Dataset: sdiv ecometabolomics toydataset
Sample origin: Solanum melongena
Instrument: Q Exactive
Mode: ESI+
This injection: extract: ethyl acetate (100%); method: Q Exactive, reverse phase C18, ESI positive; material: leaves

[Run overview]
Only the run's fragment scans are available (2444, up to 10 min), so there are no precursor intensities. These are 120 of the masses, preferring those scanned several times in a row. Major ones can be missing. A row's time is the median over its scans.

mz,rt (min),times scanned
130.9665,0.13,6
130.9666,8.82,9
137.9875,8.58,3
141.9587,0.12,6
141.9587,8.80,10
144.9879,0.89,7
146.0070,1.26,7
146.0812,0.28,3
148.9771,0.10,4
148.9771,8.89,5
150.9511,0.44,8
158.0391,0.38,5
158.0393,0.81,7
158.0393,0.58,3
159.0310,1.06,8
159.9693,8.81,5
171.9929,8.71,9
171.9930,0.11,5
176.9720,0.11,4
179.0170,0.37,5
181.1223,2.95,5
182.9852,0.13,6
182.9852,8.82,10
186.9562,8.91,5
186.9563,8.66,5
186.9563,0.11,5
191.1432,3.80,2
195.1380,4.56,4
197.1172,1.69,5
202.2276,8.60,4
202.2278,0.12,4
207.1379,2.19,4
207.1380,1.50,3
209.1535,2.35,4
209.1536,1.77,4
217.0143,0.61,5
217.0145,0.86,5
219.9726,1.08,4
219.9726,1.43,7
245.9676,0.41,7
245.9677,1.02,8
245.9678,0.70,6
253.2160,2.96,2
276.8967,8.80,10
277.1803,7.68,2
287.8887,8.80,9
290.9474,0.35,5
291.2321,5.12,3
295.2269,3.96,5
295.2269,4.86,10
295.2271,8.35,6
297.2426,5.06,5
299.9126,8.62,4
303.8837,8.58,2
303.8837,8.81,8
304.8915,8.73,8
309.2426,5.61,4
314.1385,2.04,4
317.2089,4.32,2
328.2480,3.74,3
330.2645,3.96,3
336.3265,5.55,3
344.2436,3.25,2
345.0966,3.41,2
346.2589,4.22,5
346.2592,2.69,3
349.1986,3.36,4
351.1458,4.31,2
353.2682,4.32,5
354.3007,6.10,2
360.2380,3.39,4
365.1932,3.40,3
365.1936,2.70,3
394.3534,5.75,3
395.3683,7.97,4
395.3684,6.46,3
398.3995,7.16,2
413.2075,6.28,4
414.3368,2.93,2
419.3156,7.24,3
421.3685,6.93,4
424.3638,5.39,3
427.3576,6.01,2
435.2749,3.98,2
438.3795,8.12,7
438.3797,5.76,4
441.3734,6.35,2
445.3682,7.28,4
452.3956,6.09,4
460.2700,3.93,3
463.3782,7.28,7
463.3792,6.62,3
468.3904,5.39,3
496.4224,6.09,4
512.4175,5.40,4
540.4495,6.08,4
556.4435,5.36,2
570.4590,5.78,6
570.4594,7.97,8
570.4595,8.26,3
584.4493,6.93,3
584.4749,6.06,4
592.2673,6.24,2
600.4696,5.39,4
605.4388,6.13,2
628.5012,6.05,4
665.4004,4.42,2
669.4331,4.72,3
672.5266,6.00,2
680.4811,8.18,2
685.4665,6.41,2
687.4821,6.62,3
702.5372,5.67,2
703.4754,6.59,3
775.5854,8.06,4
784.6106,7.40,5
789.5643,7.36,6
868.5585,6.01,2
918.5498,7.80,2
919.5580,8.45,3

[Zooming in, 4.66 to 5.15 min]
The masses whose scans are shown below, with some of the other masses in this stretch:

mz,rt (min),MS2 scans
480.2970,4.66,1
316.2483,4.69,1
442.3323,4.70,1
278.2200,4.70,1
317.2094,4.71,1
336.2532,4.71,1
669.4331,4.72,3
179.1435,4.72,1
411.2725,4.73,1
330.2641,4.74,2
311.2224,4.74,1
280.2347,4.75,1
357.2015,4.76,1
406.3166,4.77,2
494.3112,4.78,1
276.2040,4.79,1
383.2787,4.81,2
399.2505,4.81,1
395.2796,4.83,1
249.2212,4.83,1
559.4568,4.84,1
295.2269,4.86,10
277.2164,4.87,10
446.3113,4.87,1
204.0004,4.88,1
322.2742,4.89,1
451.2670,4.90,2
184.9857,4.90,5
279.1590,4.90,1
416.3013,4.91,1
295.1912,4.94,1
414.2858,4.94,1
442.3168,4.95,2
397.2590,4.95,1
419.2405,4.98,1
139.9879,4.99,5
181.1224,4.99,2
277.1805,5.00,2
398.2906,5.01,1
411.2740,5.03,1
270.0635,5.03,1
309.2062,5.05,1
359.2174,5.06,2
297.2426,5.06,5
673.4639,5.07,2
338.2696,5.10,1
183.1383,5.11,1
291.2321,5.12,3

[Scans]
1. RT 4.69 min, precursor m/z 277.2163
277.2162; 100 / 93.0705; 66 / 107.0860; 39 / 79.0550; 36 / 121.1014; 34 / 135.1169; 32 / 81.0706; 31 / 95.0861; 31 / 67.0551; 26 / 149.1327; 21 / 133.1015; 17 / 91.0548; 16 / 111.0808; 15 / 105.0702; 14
Ion formula C18H29O2+; adduct and structure open. (p = 1.00).
Peak formulas, by exact mass: 67.0551 C5H7+; 79.0550 C6H7+; 81.0706 C6H9+; 91.0548 C7H7+; 93.0705 C7H9+; 95.0861 C7H11+; 105.0702 C8H9+; 107.0860 C8H11+; 111.0808 C7H11O+; 121.1014 C9H13+; 133.1015 C10H13+; 135.1169 C10H15+; 149.1327 C11H17+; 277.2162 C18H29O2+ precursor

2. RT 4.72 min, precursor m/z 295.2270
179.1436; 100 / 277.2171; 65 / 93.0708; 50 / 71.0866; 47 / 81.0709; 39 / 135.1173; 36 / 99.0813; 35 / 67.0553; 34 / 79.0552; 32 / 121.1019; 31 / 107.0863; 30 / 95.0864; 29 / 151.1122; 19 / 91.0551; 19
Ion formula C18H31O3+; adduct and structure open. (p = 1.00). Likely class: Fatty Acyls.
Peak formulas, by exact mass: 67.0553 C5H7+; 71.0866 C5H11+; 79.0552 C6H7+; 81.0709 C6H9+; 91.0551 C7H7+; 93.0708 C7H9+; 95.0864 C7H11+; 99.0813 C6H11O+; 107.0863 C8H11+; 121.1019 C9H13+; 135.1173 C10H15+; 151.1122 C10H15O+; 179.1436 C12H19O+; 277.2171 C18H29O2+

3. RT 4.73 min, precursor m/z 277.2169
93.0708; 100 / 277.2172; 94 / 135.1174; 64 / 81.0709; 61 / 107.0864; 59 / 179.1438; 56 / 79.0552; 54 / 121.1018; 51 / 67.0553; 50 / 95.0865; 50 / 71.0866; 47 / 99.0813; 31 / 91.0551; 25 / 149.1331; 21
Ion formula C18H29O2+; adduct and structure open. (p = 1.00).
Peak formulas, by exact mass: 67.0553 C5H7+; 71.0866 C5H11+; 79.0552 C6H7+; 81.0709 C6H9+; 91.0551 C7H7+; 93.0708 C7H9+; 95.0865 C7H11+; 99.0813 C6H11O+; 107.0864 C8H11+; 121.1018 C9H13+; 135.1174 C10H15+; 149.1331 C11H17+; 179.1438 C12H19O+; 277.2172 C18H29O2+ precursor

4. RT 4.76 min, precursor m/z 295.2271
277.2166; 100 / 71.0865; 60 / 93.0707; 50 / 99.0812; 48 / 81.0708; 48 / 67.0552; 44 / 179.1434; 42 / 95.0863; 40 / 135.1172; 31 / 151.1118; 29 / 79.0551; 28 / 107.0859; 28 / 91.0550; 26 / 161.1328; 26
Ion formula C18H31O3+; adduct and structure open. (p = 1.00). Likely class: Fatty Acyls.
Peak formulas, by exact mass: 67.0552 C5H7+; 71.0865 C5H11+; 79.0551 C6H7+; 81.0708 C6H9+; 91.0550 C7H7+; 93.0707 C7H9+; 95.0863 C7H11+; 99.0812 C6H11O+; 107.0859 C8H11+; 135.1172 C10H15+; 151.1118 C10H15O+; 161.1328 C12H17+; 179.1434 C12H19O+; 277.2166 C18H29O2+

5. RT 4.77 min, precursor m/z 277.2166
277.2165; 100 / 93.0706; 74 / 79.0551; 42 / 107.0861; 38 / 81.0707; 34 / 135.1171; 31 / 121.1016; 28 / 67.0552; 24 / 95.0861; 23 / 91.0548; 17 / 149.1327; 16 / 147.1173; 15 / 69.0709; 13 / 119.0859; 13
Ion formula C18H29O2+; adduct and structure open. (p = 1.00).
Peak formulas, by exact mass: 67.0552 C5H7+; 69.0709 C5H9+; 79.0551 C6H7+; 81.0707 C6H9+; 91.0548 C7H7+; 93.0706 C7H9+; 95.0861 C7H11+; 107.0861 C8H11+; 119.0859 C9H11+; 121.1016 C9H13+; 135.1171 C10H15+; 147.1173 C11H15+; 149.1327 C11H17+; 277.2165 C18H29O2+ precursor

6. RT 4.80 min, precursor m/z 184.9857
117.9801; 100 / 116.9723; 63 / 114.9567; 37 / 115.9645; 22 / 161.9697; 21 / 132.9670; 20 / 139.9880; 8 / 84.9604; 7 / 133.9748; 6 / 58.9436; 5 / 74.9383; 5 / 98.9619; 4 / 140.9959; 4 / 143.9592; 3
Likely inorganic or metal-containing ion. (p = 0.80)

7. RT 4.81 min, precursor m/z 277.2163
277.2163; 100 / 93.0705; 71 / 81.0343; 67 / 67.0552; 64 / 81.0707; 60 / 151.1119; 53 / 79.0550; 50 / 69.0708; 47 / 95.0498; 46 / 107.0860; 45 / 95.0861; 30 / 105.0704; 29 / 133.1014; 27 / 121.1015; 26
Ion formula C18H29O2+; adduct and structure open. (p = 1.00).
Peak formulas, by exact mass: 67.0552 C5H7+; 69.0708 C5H9+; 79.0550 C6H7+; 81.0343 C5H5O+; 81.0707 C6H9+; 93.0705 C7H9+; 95.0498 C6H7O+; 95.0861 C7H11+; 105.0704 C8H9+; 107.0860 C8H11+; 121.1015 C9H13+; 133.1014 C10H13+; 151.1119 C10H15O+; 277.2163 C18H29O2+ precursor

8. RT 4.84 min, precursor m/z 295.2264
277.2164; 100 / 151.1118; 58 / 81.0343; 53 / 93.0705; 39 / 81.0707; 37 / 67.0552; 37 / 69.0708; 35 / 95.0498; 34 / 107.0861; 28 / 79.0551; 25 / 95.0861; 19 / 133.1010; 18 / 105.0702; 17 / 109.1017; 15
Ion formula C18H31O3+; adduct and structure open. (p = 1.00). Likely class: Fatty Acyls.
Peak formulas, by exact mass: 67.0552 C5H7+; 69.0708 C5H9+; 79.0551 C6H7+; 81.0343 C5H5O+; 81.0707 C6H9+; 93.0705 C7H9+; 95.0498 C6H7O+; 95.0861 C7H11+; 105.0702 C8H9+; 107.0861 C8H11+; 109.1017 C8H13+; 133.1010 C10H13+; 151.1118 C10H15O+; 277.2164 C18H29O2+

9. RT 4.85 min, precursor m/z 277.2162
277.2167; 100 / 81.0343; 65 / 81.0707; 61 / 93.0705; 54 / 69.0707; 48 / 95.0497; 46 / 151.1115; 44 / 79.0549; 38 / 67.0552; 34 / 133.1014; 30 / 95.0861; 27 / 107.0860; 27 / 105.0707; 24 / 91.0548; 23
Ion formula C18H29O2+; adduct and structure open. (p = 1.00).
Peak formulas, by exact mass: 67.0552 C5H7+; 69.0707 C5H9+; 79.0549 C6H7+; 81.0343 C5H5O+; 81.0707 C6H9+; 91.0548 C7H7+; 93.0705 C7H9+; 95.0497 C6H7O+; 95.0861 C7H11+; 105.0707 C8H9+; 107.0860 C8H11+; 133.1014 C10H13+; 151.1115 C10H15O+; 277.2167 C18H29O2+ precursor

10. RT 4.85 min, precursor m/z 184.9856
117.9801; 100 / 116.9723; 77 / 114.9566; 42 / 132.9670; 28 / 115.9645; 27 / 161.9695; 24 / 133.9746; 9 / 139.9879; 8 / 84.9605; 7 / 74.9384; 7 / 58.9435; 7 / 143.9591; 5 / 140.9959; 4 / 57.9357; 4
Likely inorganic or metal-containing ion. (p = 0.80)

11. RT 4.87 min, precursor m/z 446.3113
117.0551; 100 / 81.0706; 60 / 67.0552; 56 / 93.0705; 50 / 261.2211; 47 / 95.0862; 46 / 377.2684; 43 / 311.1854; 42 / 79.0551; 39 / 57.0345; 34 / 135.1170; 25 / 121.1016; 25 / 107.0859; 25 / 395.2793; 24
C23H44NO7+; most likely C23H40O7 as [M+NH4]+. No structure assigned. (p = 0.78).
Peak formulas, by exact mass: 57.0345 C3H5O+; 67.0552 C5H7+; 79.0551 C6H7+; 81.0706 C6H9+; 93.0705 C7H9+; 95.0862 C7H11+; 107.0859 C8H11+; 117.0551 C5H9O3+; 121.1016 C9H13+; 135.1170 C10H15+

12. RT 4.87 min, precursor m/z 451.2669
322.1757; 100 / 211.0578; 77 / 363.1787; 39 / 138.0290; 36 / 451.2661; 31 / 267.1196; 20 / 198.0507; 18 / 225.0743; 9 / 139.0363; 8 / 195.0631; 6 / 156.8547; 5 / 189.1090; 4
Comes out with scan 11, and together they fit one molecule, C23H40O7, as [M+NH4]+ there and [M+Na]+ here. So this ion is probably C23H40NaO7+.
Peak formulas, by exact mass: 139.0363 C5H8NaO3+; 195.0631 C8H12NaO4+; 211.0578 C8H12NaO5+; 225.0743 C9H14NaO5+; 363.1787 C18H28NaO6+; 451.2661 C23H40NaO7+ precursor

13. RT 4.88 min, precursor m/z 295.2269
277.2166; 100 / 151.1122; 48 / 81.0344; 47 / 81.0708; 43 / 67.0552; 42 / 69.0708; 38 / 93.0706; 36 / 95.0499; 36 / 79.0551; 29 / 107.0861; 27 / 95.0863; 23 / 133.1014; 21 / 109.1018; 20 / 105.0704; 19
Ion formula C18H31O3+; adduct and structure open. (p = 1.00). Likely class: Fatty Acyls.
Peak formulas, by exact mass: 67.0552 C5H7+; 69.0708 C5H9+; 79.0551 C6H7+; 81.0344 C5H5O+; 81.0708 C6H9+; 93.0706 C7H9+; 95.0499 C6H7O+; 95.0863 C7H11+; 105.0704 C8H9+; 107.0861 C8H11+; 109.1018 C8H13+; 133.1014 C10H13+; 151.1122 C10H15O+; 277.2166 C18H29O2+

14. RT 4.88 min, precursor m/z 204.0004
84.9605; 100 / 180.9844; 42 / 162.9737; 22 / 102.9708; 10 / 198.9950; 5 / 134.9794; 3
Likely inorganic or metal-containing ion. (p = 0.80)

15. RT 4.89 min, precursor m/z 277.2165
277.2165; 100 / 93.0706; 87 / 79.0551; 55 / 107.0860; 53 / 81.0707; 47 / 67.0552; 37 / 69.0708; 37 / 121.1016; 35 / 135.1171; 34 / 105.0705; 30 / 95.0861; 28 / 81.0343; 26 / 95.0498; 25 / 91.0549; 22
Ion formula C18H29O2+; adduct and structure open. (p = 1.00).
Peak formulas, by exact mass: 67.0552 C5H7+; 69.0708 C5H9+; 79.0551 C6H7+; 81.0343 C5H5O+; 81.0707 C6H9+; 91.0549 C7H7+; 93.0706 C7H9+; 95.0498 C6H7O+; 95.0861 C7H11+; 105.0705 C8H9+; 107.0860 C8H11+; 121.1016 C9H13+; 135.1171 C10H15+; 277.2165 C18H29O2+ precursor

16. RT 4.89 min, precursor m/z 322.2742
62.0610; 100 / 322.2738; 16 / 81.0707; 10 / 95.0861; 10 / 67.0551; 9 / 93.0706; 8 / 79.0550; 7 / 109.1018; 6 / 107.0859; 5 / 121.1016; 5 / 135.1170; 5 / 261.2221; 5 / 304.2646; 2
A weak lead: NAE 18:3, C20H35NO2, [M+H]+. (p = 0.98).
Peak formulas, by exact mass: 62.0610 C2H8NO+; 67.0551 C5H7+; 79.0550 C6H7+; 81.0707 C6H9+; 93.0706 C7H9+; 95.0861 C7H11+; 107.0859 C8H11+; 109.1018 C8H13+; 121.1016 C9H13+; 135.1170 C10H15+; 261.2221 C18H29O+; 322.2738 C20H36NO2+ precursor

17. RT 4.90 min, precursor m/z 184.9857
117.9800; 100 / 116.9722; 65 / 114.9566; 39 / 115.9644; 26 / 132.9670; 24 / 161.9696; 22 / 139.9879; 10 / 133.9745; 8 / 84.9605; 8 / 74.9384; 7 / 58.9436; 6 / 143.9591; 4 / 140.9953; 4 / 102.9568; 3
Likely inorganic or metal-containing ion. (p = 0.80)

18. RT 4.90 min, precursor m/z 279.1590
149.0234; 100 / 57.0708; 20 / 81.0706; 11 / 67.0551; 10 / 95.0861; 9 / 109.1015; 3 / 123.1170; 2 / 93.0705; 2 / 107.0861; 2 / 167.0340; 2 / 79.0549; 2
Tentatively Dibutyl phthalate, CCCCOC(=O)c1ccccc1C(=O)OCCCC or a related isomer (C16H22O4, [M+H]+). (p = 0.66). Likely class: Benzene and substituted derivatives.
Peak formulas, by exact mass: 57.0708 C4H9+; 67.0551 C5H7+; 81.0706 C6H9+; 95.0861 C7H11+; 149.0234 C8H5O3+

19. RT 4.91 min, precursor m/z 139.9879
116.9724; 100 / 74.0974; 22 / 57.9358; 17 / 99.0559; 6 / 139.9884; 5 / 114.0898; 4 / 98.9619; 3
Likely inorganic or metal-containing ion. This scan alone may not settle the call. (p = 0.78)

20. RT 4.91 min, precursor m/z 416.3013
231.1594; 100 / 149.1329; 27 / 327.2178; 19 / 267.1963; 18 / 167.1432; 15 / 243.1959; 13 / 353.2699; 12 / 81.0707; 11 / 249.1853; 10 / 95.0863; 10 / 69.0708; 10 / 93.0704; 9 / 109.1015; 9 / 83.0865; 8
Tentative composition C22H42NO6+. (p = 0.80).
Peak formulas, by exact mass: 69.0708 C5H9+; 81.0707 C6H9+; 83.0865 C6H11+; 93.0704 C7H9+; 95.0863 C7H11+; 109.1015 C8H13+; 149.1329 C11H17+; 167.1432 C11H19O+; 231.1594 C12H23O4+; 243.1959 C14H27O3+; 267.1963 C16H27O3+; 327.2178 C18H31O5+; 353.2699 C21H37O4+

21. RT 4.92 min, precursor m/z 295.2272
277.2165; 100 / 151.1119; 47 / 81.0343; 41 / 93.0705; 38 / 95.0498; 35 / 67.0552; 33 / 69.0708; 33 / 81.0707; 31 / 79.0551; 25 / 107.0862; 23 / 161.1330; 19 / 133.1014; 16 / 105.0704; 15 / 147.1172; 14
Ion formula C18H31O3+; adduct and structure open. (p = 1.00). Likely class: Fatty Acyls.
Peak formulas, by exact mass: 67.0552 C5H7+; 69.0708 C5H9+; 79.0551 C6H7+; 81.0343 C5H5O+; 81.0707 C6H9+; 93.0705 C7H9+; 95.0498 C6H7O+; 105.0704 C8H9+; 107.0862 C8H11+; 133.1014 C10H13+; 147.1172 C11H15+; 151.1119 C10H15O+; 161.1330 C12H17+; 277.2165 C18H29O2+

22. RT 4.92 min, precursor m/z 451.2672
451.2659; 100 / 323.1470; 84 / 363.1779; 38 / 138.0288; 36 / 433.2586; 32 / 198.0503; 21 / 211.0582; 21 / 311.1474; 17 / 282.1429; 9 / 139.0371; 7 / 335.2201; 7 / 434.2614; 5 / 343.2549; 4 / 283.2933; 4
Comes out with scan 11, and the two masses fit one molecule, C23H40O7, as [M+NH4]+ there and [M+Na]+ here. The ion is then C23H40NaO7+.
Peak formulas, by exact mass: 139.0371 C5H8NaO3+; 211.0582 C8H12NaO5+; 311.1474 C14H24NaO6+; 323.1470 C15H24NaO6+; 335.2201 C18H32NaO4+; 363.1779 C18H28NaO6+; 433.2586 C23H38NaO6+; 451.2659 C23H40NaO7+ precursor

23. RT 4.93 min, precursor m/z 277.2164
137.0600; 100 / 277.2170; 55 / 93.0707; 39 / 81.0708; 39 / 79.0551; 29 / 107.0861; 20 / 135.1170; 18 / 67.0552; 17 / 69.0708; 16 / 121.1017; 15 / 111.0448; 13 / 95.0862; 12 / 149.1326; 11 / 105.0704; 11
Ion formula C18H29O2+; adduct and structure open. (p = 1.00). Likely class: Fatty Acyls.
Peak formulas, by exact mass: 67.0552 C5H7+; 69.0708 C5H9+; 79.0551 C6H7+; 81.0708 C6H9+; 93.0707 C7H9+; 95.0862 C7H11+; 105.0704 C8H9+; 107.0861 C8H11+; 111.0448 C6H7O2+; 121.1017 C9H13+; 135.1170 C10H15+; 137.0600 C8H9O2+; 149.1326 C11H17+; 277.2170 C18H29O2+ precursor

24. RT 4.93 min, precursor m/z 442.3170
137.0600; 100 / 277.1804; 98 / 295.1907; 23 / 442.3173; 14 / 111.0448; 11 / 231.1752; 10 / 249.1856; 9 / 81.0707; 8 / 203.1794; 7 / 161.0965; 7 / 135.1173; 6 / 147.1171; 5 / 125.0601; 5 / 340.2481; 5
C24H44NO6+; most likely C24H40O6 as [M+NH4]+. No structure assigned. This scan alone may not settle the call. (p = 0.73).
Peak formulas, by exact mass: 81.0707 C6H9+; 111.0448 C6H7O2+; 125.0601 C7H9O2+; 135.1173 C10H15+; 137.0600 C8H9O2+; 147.1171 C11H15+; 161.0965 C11H13O+; 203.1794 C15H23+; 231.1752 C16H23O+; 249.1856 C16H25O2+; 295.1907 C17H27O4+; 340.2481 C19H34NO4+; 442.3173 C24H44NO6+ precursor

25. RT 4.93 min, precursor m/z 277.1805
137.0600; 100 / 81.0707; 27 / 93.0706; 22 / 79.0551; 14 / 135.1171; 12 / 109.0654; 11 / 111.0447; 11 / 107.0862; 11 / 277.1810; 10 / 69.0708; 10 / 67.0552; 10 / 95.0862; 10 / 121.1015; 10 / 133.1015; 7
Ion formula C17H25O3+; adduct and structure open. (p = 1.00).
Peak formulas, by exact mass: 67.0552 C5H7+; 69.0708 C5H9+; 79.0551 C6H7+; 81.0707 C6H9+; 93.0706 C7H9+; 95.0862 C7H11+; 107.0862 C8H11+; 109.0654 C7H9O+; 111.0447 C6H7O2+; 121.1015 C9H13+; 133.1015 C10H13+; 135.1171 C10H15+; 137.0600 C8H9O2+; 277.1810 C17H25O3+ precursor

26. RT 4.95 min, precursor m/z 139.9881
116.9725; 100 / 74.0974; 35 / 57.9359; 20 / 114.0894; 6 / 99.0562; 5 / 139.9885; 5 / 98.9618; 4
Likely inorganic or metal-containing ion. This scan alone may not settle the call. (p = 0.78)

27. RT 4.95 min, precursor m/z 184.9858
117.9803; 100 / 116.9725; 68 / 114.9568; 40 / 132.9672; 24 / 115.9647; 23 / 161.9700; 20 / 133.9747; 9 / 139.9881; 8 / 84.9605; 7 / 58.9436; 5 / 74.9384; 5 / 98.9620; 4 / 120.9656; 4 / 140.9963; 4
Likely inorganic or metal-containing ion. (p = 0.80)

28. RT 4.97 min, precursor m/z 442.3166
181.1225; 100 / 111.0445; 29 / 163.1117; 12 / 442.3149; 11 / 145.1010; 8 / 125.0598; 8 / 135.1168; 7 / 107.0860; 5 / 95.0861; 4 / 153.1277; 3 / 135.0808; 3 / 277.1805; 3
Tentative composition C24H44NO6+. (p = 0.61).
Peak formulas, by exact mass: 107.0860 C8H11+; 111.0445 C6H7O2+; 125.0598 C7H9O2+; 135.1168 C10H15+; 145.1010 C11H13+; 163.1117 C11H15O+; 181.1225 C11H17O2+; 442.3149 C24H44NO6+ precursor

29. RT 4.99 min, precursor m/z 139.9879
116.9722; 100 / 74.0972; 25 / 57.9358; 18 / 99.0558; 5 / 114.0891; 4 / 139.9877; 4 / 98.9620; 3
Likely inorganic or metal-containing ion. This scan alone may not settle the call. (p = 0.78)

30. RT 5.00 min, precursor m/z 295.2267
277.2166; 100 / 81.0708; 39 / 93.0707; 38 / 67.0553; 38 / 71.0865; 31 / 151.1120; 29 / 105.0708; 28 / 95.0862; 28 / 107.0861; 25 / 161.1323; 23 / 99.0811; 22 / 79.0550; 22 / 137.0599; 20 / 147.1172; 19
A weak lead: FA 18:3;O, C18H30O3, [M+H]+. (p = 0.55).
Peak formulas, by exact mass: 67.0553 C5H7+; 71.0865 C5H11+; 79.0550 C6H7+; 81.0708 C6H9+; 93.0707 C7H9+; 95.0862 C7H11+; 99.0811 C6H11O+; 105.0708 C8H9+; 107.0861 C8H11+; 137.0599 C8H9O2+; 147.1172 C11H15+; 151.1120 C10H15O+; 161.1323 C12H17+; 277.2166 C18H29O2+

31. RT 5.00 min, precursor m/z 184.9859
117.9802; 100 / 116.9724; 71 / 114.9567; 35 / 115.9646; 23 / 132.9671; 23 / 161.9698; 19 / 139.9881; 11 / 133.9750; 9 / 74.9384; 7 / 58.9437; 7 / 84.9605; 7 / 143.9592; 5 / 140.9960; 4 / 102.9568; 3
Likely inorganic or metal-containing ion. (p = 0.80)

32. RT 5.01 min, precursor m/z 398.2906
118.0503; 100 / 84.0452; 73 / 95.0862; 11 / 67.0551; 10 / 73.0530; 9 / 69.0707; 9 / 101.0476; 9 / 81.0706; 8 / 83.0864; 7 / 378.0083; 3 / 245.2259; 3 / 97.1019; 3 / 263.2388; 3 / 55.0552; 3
Ion formula C22H40NO5+; adduct and structure open. (p = 1.00).
Peak formulas, by exact mass: 67.0551 C5H7+; 69.0707 C5H9+; 81.0706 C6H9+; 83.0864 C6H11+; 84.0452 C4H6NO+; 95.0862 C7H11+; 118.0503 C4H8NO3+

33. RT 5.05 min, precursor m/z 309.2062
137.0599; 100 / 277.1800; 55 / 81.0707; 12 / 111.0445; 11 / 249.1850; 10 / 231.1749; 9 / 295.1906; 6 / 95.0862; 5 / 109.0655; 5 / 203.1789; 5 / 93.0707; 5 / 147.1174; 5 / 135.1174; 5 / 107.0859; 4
Ion formula C18H29O4+; adduct and structure open. (p = 0.98).
Peak formulas, by exact mass: 81.0707 C6H9+; 93.0707 C7H9+; 95.0862 C7H11+; 107.0859 C8H11+; 109.0655 C7H9O+; 111.0445 C6H7O2+; 135.1174 C10H15+; 137.0599 C8H9O2+; 147.1174 C11H15+; 231.1749 C16H23O+; 249.1850 C16H25O2+; 277.1800 C17H25O3+; 295.1906 C17H27O4+

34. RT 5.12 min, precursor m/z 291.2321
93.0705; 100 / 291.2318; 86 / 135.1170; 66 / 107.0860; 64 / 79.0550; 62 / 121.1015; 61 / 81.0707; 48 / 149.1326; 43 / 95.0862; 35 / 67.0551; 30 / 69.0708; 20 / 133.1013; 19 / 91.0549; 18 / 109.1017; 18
Ion formula C19H31O2+; adduct and structure open. (p = 1.00). Likely class: Fatty Acyls.
Peak formulas, by exact mass: 67.0551 C5H7+; 69.0708 C5H9+; 79.0550 C6H7+; 81.0707 C6H9+; 91.0549 C7H7+; 93.0705 C7H9+; 95.0862 C7H11+; 107.0860 C8H11+; 109.1017 C8H13+; 121.1015 C9H13+; 133.1013 C10H13+; 135.1170 C10H15+; 149.1326 C11H17+; 291.2318 C19H31O2+ precursor

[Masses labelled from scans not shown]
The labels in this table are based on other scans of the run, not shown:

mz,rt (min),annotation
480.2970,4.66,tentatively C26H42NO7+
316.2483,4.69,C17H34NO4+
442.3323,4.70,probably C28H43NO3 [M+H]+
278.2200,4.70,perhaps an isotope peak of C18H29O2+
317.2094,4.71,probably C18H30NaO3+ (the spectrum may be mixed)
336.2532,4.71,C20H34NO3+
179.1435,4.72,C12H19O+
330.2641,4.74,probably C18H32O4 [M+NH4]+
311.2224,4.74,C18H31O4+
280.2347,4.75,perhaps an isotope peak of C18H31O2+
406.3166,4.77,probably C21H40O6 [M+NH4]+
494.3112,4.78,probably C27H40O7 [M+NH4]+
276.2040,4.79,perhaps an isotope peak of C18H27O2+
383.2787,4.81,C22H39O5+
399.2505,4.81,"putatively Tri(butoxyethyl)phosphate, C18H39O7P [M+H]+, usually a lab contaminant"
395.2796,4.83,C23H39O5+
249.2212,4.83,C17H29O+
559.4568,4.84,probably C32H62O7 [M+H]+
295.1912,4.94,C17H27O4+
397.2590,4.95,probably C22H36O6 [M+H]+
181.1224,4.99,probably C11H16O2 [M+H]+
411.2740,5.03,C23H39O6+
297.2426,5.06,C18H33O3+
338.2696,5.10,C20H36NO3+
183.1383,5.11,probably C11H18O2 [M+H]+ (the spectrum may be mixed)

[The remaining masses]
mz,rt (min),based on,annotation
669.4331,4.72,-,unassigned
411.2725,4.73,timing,probably [M+Na]+ of the molecule that gives 406.3166 (C21H40O6)
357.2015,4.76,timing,probably [M+2Na-H]+ of the molecule that gives 330.2641 (C18H32O4)
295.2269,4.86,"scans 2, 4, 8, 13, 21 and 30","tentatively FA 18:3;O, C18H30O3 [M+H]+"
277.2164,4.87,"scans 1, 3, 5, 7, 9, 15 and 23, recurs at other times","C18H29O2+ (perhaps background, or a peak's tail)"
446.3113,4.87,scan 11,probably C23H40O7 [M+NH4]+
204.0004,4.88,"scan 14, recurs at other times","probably an inorganic or metal-containing ion (perhaps background, or a peak's tail)"
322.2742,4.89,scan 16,"tentatively NAE 18:3, C20H35NO2 [M+H]+"
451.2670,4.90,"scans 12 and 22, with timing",probably [M+Na]+ of the molecule that gives 446.3113 (C23H40O7)
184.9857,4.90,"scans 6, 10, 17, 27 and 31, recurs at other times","probably an inorganic or metal-containing ion (perhaps background, or a peak's tail)"
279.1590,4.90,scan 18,"tentatively Dibutyl phthalate or an isomer, C16H22O4 [M+H]+, usually a lab contaminant"
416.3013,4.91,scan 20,tentatively C22H42NO6+
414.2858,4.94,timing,probably [M+NH4]+ of the molecule that gives 397.2590 (C22H36O6)
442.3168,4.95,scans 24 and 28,probably C24H40O6 [M+NH4]+
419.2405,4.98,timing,probably [M+Na]+ of the molecule that gives 397.2590 (C22H36O6)
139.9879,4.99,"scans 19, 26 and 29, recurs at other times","probably an inorganic or metal-containing ion (perhaps background, or a peak's tail)"
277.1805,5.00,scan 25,C17H25O3+
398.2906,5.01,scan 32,C22H40NO5+
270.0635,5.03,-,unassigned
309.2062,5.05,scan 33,C18H29O4+
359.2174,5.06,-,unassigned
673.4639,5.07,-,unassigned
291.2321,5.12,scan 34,C19H31O2+

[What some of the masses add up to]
- At 4.74 min, 2 masses probably come from one molecule, C18H32O4: 330.2641 [M+NH4]+ and 357.2015 [M+2Na-H]+.
- At 4.77 min, 2 masses probably come from one molecule, C21H40O6: 406.3166 [M+NH4]+ and 411.2725 [M+Na]+.
- At 4.87 min, 2 masses probably come from one molecule, C23H40O7: 446.3113 [M+NH4]+ and 451.2670 [M+Na]+.
- At 4.95 min, 3 masses probably come from one molecule, C22H36O6: 397.2590 [M+H]+, 419.2405 [M+Na]+ and 414.2858 [M+NH4]+.